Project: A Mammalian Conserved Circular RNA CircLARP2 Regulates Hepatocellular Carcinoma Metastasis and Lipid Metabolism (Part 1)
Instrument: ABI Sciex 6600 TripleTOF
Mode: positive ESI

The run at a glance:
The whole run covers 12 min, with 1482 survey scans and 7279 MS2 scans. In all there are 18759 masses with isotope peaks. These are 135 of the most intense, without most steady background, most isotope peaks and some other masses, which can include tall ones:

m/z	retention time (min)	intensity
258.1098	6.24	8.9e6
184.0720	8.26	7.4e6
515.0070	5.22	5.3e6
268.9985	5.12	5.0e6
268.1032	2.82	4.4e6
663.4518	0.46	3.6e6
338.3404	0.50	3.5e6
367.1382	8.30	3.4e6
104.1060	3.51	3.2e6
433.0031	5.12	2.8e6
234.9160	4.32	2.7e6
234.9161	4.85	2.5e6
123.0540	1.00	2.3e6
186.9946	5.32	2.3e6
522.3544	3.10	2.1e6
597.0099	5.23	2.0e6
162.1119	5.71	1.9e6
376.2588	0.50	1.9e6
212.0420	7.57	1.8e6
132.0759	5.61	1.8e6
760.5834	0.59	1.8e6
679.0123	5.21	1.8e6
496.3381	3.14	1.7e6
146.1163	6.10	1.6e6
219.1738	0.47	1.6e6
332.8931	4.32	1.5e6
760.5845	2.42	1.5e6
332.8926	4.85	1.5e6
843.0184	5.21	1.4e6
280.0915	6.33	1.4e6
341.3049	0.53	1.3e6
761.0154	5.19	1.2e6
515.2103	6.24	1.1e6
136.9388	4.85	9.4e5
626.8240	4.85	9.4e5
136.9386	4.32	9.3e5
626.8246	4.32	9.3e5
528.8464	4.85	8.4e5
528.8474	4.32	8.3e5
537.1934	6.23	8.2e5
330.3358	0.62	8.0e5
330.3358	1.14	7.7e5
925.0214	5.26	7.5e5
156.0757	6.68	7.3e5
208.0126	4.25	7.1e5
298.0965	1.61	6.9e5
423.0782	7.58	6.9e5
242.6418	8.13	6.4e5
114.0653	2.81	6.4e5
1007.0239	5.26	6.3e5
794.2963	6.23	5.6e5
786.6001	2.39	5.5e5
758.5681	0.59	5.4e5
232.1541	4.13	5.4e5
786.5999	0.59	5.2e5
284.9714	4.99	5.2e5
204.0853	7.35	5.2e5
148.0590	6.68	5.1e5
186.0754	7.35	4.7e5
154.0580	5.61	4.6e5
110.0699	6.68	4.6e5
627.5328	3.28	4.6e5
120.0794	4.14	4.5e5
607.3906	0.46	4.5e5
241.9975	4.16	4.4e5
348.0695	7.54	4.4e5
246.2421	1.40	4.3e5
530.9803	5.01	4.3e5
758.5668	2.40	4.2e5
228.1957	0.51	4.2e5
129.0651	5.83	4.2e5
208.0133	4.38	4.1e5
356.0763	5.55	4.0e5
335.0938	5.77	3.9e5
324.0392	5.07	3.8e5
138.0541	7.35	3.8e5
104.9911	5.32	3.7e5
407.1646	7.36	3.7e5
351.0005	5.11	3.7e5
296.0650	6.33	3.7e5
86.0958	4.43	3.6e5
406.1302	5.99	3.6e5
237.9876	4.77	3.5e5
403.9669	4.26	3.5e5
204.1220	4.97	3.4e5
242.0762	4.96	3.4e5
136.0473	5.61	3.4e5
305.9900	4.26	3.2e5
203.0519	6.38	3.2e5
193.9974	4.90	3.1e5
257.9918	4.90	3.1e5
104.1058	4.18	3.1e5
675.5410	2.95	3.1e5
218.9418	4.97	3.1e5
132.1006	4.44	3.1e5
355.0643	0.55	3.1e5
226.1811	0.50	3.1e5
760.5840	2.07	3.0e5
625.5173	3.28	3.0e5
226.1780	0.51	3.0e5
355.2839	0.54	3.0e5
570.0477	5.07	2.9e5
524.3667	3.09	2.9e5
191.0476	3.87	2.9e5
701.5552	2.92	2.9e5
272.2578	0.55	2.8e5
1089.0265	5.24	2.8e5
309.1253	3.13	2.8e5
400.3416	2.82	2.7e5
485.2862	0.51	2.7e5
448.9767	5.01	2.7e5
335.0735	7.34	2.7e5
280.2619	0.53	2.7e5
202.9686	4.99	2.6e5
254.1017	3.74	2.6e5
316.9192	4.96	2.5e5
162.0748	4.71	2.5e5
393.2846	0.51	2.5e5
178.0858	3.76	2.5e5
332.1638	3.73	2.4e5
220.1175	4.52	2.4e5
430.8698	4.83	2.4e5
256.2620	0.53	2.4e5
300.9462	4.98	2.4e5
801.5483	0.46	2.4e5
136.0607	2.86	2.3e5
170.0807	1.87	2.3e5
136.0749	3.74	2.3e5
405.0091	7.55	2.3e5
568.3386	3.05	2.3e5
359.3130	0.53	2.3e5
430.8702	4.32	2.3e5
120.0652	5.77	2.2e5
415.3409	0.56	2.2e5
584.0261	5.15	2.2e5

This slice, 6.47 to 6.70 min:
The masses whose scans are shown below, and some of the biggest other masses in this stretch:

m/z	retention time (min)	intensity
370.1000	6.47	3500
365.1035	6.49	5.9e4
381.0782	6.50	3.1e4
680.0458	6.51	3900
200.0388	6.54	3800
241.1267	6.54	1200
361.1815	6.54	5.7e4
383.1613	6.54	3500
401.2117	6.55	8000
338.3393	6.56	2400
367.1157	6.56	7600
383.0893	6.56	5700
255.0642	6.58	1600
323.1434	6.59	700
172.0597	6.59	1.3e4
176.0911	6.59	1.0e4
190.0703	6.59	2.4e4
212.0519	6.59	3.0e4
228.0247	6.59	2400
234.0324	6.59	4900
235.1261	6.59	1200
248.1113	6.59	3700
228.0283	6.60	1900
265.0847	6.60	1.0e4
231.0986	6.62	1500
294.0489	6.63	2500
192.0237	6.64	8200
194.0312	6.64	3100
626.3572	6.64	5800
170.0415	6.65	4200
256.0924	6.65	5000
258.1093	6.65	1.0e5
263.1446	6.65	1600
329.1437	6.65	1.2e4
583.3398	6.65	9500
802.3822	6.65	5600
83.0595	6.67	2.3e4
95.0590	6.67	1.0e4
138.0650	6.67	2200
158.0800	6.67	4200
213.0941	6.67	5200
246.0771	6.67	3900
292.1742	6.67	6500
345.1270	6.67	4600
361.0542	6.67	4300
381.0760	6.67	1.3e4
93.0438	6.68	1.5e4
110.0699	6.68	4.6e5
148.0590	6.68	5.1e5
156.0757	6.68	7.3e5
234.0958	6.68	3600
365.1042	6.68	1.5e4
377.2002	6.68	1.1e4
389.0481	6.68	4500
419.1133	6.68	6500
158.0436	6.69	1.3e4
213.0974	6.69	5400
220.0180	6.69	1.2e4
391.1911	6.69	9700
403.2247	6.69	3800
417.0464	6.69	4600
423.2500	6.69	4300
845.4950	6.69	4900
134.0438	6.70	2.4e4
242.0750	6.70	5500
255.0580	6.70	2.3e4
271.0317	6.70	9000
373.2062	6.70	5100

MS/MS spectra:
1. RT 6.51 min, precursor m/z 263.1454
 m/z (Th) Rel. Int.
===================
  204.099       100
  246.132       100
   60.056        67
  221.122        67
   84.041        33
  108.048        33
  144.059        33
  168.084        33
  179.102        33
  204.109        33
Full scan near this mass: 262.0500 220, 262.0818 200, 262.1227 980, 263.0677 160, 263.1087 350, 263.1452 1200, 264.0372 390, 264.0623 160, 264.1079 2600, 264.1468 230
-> Tentative composition C8H19N6O4+. (p = 0.61).
Candidates for C8H18N6O4 [M+H]+, with the chance of each: Streptidine, NC(N)=NC1C(O)C(O)C(O)C(N=C(N)N)C1O 0.43; other 0.57

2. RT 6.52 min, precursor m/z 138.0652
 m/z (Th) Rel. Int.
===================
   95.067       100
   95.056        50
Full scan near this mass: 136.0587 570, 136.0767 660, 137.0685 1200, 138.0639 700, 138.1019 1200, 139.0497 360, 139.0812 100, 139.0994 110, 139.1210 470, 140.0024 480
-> Tentative composition C6H8N3O+. Another ion of the same compound would help confirm this. Some main peaks are unassigned, so the spectrum may be mixed. The spectrum may be mixed.

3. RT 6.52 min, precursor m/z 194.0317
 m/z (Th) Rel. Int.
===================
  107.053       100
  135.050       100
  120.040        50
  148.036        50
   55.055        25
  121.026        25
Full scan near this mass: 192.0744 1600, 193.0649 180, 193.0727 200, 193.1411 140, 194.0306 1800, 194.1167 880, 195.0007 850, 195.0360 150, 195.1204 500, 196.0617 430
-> Composition C6H9KN3O2+; not identified further. Another ion of the same compound would help confirm this. Some main peaks are unassigned, so the spectrum may be mixed.

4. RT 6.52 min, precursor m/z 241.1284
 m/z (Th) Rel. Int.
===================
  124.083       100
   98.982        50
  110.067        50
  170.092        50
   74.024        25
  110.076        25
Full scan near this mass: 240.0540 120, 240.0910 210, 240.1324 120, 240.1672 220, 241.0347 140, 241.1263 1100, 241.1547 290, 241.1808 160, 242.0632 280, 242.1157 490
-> Tentative composition C10H17N4O3+. A better scan would help confirm this.

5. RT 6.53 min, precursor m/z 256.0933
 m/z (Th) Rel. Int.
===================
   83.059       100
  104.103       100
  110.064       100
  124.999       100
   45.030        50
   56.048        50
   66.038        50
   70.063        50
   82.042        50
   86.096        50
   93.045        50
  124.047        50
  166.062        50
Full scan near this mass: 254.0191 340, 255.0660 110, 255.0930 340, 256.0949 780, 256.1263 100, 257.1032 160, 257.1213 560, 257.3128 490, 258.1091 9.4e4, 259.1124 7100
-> Composition C8H19NO6P+; not identified further. A better scan would help confirm this. Some main peaks are unassigned, so the spectrum may be mixed.

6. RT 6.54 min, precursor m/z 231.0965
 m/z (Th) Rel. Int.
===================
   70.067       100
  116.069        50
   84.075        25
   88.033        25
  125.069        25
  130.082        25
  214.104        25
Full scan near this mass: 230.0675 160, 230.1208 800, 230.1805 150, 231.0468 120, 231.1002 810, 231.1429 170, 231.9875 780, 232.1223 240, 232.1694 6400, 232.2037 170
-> Tentative composition C9H15N2O5+. A better scan would help confirm this. Some main peaks are unassigned, so the spectrum may be mixed.

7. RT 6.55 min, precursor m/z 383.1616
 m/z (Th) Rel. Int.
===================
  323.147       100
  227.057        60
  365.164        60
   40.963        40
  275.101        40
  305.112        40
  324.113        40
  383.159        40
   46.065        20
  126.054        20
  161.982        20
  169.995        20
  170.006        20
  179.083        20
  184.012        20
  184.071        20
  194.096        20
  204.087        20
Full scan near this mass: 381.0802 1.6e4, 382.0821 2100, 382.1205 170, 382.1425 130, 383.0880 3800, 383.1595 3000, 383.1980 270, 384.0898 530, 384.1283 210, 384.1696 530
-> Likely formula C13H24N6O6 ([M+Na]+, ion C13H24N6NaO6+). Another ion of the same compound would help confirm this. (p = 0.85) The spectrum may be mixed.

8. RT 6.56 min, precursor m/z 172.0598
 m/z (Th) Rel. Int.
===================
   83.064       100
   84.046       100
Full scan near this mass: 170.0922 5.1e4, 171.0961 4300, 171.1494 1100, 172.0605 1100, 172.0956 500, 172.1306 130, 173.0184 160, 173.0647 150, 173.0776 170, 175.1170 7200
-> Likely formula C7H9NO4 ([M+H]+, ion C7H10NO4+). (p = 0.75) Class: Carboxylic acids and derivatives. A better scan would help confirm this. The spectrum may be mixed.
Candidates for C7H9NO4 [M+H]+, with the chance of each: 1-acetyl-5-oxopyrrolidine-2-carboxylic acid, CC(=O)N1C(=O)CCC1C(=O)O 0.13; acetyl 5-oxopyrrolidine-2-carboxylate, CC(=O)OC(=O)C1CCC(=O)N1 0.04; other 0.83

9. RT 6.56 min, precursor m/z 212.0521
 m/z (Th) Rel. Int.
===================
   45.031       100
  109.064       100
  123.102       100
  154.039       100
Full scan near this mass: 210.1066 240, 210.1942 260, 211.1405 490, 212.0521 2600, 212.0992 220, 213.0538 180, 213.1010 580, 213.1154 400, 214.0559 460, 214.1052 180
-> Composition C7H11NNaO5+; not identified further. Another ion of the same compound would help confirm this. Some main peaks are unassigned, so the spectrum may be mixed.

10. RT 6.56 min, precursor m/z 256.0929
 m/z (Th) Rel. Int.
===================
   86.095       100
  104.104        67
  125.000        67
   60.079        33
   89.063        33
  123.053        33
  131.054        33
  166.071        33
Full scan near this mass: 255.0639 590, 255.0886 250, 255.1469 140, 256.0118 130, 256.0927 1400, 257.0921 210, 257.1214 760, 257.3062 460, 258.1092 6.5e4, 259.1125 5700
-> Composition C8H19NO6P+; not identified further. A better scan would help confirm this. Some main peaks are unassigned, so the spectrum may be mixed.

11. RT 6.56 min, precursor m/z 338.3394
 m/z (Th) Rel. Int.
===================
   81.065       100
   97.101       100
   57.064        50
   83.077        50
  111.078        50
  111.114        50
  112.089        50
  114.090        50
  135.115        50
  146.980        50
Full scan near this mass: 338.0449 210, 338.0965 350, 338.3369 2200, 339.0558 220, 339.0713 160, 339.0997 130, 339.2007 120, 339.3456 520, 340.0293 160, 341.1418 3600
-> Tentative composition C22H44NO+. The call may need more than this one scan. Some main peaks are unassigned, so the spectrum may be mixed.

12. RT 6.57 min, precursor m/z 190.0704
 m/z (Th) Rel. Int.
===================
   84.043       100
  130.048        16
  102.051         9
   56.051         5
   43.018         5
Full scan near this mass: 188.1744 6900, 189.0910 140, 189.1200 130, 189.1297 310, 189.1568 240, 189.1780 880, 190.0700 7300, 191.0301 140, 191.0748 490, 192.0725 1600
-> Elutes with scan 9, and together they fit one molecule, C7H11NO5, as [M+Na]+ there and [M+H]+ here. Neutral formula C7H11NO5 ([M+H]+); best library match N-acetyl-dl-glutamic acid, SMILES C(C)(O)=NC(CCC(=O)O)C(=O)O. Belongs to Organic acids and derivatives / Carboxylic acids and derivatives.

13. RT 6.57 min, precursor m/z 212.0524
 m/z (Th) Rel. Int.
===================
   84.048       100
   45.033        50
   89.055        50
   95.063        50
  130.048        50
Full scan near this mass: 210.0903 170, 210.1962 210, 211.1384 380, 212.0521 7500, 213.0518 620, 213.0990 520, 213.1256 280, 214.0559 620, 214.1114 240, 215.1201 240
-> Elutes with scan 12, and together they fit one molecule, C7H11NO5, as [M+H]+ there and [M+Na]+ here. The ion is then C7H11NNaO5+.

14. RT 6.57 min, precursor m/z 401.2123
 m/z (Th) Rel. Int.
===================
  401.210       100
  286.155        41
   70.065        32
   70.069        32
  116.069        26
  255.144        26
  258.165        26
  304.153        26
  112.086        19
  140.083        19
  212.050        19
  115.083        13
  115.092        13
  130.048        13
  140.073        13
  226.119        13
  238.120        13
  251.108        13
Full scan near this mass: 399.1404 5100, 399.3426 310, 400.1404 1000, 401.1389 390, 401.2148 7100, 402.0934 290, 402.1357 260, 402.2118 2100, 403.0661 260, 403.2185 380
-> Small ions: 116.069 C5H10NO2+, 70.065 C4H8N+. Often a marker: 70.065 (proline immonium); isomers are possible.

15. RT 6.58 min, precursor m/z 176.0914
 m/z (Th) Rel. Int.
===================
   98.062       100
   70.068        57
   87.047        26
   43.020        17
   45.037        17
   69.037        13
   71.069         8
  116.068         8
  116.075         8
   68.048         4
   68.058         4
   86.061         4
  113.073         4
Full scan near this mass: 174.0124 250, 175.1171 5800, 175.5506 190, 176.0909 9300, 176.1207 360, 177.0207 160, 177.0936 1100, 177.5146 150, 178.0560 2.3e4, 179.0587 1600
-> Tentative composition C7H14NO4+. The call may need more than this one scan. Some main peaks are unassigned, so the spectrum may be mixed.

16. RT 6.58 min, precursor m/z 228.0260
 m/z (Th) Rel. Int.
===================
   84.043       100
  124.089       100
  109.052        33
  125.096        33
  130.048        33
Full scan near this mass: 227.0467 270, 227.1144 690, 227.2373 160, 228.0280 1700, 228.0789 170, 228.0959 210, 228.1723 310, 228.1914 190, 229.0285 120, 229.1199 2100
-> Composition C7H11KNO5+; not identified further. Another ion of the same compound would help confirm this.

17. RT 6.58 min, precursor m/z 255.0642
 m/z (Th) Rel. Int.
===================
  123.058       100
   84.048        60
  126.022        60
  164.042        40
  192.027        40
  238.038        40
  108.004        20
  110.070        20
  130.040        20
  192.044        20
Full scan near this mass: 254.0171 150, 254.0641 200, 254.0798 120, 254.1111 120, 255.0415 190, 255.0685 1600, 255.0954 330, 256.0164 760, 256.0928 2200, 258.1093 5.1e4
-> Likely Glutaurine, NC(CCC(=O)NCCS(=O)(=O)O)C(=O)O (C7H14N2O6S, [M+H]+). (p = 0.75). Class: Carboxylic acids and derivatives.
Candidates for C7H14N2O6S [M+H]+, with the chance of each: Glutaurine, NC(CCC(=O)NCCS(=O)(=O)O)C(=O)O 0.75; other 0.25

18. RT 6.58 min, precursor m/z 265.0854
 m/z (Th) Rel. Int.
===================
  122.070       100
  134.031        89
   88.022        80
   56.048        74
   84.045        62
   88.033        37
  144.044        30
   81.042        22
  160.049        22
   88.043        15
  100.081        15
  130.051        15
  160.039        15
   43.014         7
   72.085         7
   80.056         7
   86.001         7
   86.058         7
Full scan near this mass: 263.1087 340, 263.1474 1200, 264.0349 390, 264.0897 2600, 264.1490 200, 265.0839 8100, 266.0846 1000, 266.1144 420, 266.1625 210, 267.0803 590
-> Likely formula C9H16N2O5S ([M+H]+, ion C9H17N2O5S+). (p = 0.71).
Candidates for C9H16N2O5S [M+H]+, with the chance of each: N-Acetylcystathionine, CC(=O)NC(CSCCC(N)C(=O)O)C(=O)O 0.44; other 0.56

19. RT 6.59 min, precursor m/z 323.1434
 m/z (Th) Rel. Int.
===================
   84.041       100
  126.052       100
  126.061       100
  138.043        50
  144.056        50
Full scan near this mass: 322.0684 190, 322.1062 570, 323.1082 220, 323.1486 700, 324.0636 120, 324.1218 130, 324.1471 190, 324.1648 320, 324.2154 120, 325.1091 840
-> Composition C12H23N2O8+; not identified further. A better scan would help confirm this.

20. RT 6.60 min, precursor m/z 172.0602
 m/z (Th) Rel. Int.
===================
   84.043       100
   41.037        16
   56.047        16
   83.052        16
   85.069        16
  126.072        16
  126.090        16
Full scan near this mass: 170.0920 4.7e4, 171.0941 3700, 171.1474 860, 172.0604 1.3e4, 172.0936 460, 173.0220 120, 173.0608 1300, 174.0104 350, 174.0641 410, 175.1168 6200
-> Tentative composition C7H10NO4+. (p = 0.83) Class: Carboxylic acids and derivatives.

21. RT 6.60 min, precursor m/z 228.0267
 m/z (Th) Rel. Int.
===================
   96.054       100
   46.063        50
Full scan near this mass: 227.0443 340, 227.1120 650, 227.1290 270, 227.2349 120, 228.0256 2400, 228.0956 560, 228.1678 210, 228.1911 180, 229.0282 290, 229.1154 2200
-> Appears at about the same time as scan 12, and the two masses fit one molecule, C7H11NO5, as [M+H]+ there and [M+K]+ here. The ion is then C7H11KNO5+.

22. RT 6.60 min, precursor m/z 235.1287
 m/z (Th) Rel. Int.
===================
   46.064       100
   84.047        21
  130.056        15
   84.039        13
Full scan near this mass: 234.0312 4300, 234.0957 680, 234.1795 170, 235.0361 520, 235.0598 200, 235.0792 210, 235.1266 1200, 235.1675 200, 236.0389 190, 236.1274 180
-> Candidate ion formulas, none certain: C9H19N2O5+ 0.09. Small ions: 46.064 C2H8N+. The spectrum may be mixed.

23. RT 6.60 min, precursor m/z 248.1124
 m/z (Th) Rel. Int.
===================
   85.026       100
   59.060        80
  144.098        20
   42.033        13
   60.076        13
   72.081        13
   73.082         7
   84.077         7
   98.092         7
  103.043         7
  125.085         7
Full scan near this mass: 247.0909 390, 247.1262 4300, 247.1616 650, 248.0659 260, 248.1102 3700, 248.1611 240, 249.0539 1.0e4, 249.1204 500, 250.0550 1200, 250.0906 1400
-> Likely formula C10H17NO6 ([M+H]+, ion C10H18NO6+). Some main peaks are unassigned, so the spectrum may be mixed.

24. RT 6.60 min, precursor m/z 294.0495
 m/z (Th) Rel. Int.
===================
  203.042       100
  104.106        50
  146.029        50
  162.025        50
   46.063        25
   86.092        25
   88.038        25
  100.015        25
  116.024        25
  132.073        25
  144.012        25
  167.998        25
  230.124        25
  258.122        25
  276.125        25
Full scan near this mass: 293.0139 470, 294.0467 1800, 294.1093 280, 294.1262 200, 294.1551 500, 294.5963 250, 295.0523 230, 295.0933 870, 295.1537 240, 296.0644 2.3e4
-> Tentative composition C8H18KNO6P+. Another ion of the same compound would help confirm this. Some main peaks are unassigned, so the spectrum may be mixed.

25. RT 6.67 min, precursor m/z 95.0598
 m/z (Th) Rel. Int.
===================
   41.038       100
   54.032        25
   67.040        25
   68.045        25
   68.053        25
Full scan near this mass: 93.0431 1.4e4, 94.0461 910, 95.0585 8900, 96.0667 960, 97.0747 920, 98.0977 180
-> Likely formula C5H6N2 ([M+H]+, ion C5H7N2+). A better scan would help confirm this. (p = 0.88).
Candidates for C5H6N2 [M+H]+, with the chance of each: 3-Pyridinamine, Nc1cccnc1 0.13; 4-aminopyridine, N=c1cc[nH]cc1 0.07; other 0.80

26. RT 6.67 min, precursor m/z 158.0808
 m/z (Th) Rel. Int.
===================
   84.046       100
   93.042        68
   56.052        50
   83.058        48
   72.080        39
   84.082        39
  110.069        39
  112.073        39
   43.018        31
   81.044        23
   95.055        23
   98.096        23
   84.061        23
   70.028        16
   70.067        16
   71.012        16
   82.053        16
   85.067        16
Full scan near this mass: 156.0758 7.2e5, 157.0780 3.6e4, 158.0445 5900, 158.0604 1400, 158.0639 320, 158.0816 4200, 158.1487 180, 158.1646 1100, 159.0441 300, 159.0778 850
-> Tentative composition C7H12NO3+. The spectrum may be mixed.

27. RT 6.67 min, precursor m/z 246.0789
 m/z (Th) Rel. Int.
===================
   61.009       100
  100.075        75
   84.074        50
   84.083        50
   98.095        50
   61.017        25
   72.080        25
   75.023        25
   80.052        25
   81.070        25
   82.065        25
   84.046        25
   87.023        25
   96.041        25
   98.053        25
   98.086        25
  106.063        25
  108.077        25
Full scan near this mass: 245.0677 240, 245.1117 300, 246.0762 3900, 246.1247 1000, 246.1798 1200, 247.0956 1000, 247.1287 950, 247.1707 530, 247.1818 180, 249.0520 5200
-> Small ions: 81.070 C6H9+, 72.080 C4H10N+.

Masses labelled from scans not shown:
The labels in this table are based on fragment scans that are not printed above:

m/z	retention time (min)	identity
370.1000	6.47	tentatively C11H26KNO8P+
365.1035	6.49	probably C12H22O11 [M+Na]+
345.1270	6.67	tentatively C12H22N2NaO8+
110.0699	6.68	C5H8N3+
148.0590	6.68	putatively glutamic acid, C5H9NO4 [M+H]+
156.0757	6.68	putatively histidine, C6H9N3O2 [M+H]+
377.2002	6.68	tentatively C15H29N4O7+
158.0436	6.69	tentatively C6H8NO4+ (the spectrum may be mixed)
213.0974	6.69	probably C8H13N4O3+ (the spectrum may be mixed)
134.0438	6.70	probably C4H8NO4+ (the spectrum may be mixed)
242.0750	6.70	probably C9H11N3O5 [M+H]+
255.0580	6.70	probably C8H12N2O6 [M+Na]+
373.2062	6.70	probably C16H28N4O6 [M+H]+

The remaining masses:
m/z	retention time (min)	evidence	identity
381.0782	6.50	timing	probably [M+K]+ of the molecule that gives 365.1035 (C12H22O11)
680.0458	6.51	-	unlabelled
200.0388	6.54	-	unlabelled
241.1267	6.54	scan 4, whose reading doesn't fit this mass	unlabelled
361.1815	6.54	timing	probably [M+H]+ of the molecule that gives 383.1613 (C13H24N6O6)
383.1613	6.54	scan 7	probably C13H24N6O6 [M+Na]+ (the spectrum may be mixed)
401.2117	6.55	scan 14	unlabelled
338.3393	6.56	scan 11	tentatively C22H44NO+ (the spectrum may be mixed)
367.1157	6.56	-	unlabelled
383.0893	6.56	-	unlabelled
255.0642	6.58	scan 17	likely Glutaurine, C7H14N2O6S [M+H]+
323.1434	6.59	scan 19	probably C12H23N2O8+
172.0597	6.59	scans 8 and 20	probably C7H9NO4 [M+H]+ (the spectrum may be mixed)
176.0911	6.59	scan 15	tentatively C7H14NO4+ (the spectrum may be mixed)
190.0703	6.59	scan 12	putatively N-acetyl-dl-glutamic acid, C7H11NO5 [M+H]+
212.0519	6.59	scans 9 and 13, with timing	probably [M+Na]+ of the molecule that gives 190.0703 (putatively N-acetyl-dl-glutamic acid)
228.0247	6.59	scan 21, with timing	probably [M+K]+ of the molecule that gives 190.0703 (putatively N-acetyl-dl-glutamic acid)
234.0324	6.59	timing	probably [M+2Na-H]+ of the molecule that gives 190.0703 (putatively N-acetyl-dl-glutamic acid)
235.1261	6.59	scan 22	unlabelled
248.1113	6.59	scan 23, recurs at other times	probably C10H17NO6 [M+H]+ (the spectrum may be mixed) (perhaps background, or a peak's tail)
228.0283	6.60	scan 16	probably C7H11KNO5+
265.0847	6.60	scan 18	probably C9H16N2O5S [M+H]+
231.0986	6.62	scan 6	tentatively C9H15N2O5+ (the spectrum may be mixed)
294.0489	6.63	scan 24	tentatively C8H18KNO6P+ (the spectrum may be mixed)
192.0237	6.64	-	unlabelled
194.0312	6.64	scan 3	probably C6H9KN3O2+ (the spectrum may be mixed)
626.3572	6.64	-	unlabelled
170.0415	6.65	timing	probably [M+Na]+ of the molecule that gives 148.0590 (putatively glutamic acid)
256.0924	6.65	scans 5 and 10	probably C8H19NO6P+ (the spectrum may be mixed)
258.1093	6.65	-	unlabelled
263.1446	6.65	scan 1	tentatively C8H19N6O4+
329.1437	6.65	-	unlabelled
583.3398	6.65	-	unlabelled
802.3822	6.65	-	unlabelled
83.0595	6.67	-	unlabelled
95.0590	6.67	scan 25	probably C5H6N2 [M+H]+
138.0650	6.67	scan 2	tentatively C6H8N3O+ (the spectrum may be mixed)
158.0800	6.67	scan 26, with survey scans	probably an isotope peak of 156.0757, and not the ion that its scan alone suggests
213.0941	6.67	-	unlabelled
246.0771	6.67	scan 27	unlabelled
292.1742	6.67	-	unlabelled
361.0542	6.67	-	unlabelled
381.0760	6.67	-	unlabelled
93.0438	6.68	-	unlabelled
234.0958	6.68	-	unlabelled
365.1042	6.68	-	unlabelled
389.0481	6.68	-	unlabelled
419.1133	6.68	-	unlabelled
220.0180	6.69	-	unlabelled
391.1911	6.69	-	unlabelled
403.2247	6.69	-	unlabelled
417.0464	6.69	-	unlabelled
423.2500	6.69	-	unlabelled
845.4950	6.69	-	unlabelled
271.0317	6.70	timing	probably [M+K]+ of the molecule that gives 255.0580 (C8H12N2O6)

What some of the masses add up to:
- At 6.49 min, 2 masses probably come from one molecule, C12H22O11: 365.1035 [M+Na]+ and 381.0782 [M+K]+.
- At 6.54 min, 2 masses probably come from one molecule, C13H24N6O6: 383.1613 [M+Na]+ and 361.1815 [M+H]+.
- At 6.59 min, 4 masses probably come from one molecule, putatively N-acetyl-dl-glutamic acid (C7H11NO5): 190.0703 [M+H]+, 212.0519 [M+Na]+, 228.0247 [M+K]+ and 234.0324 [M+2Na-H]+.
- At 6.68 min, 2 masses probably come from one molecule, putatively glutamic acid (C5H9NO4): 148.0590 [M+H]+ and 170.0415 [M+Na]+.
- At 6.70 min, 2 masses probably come from one molecule, C8H12N2O6: 255.0580 [M+Na]+ and 271.0317 [M+K]+.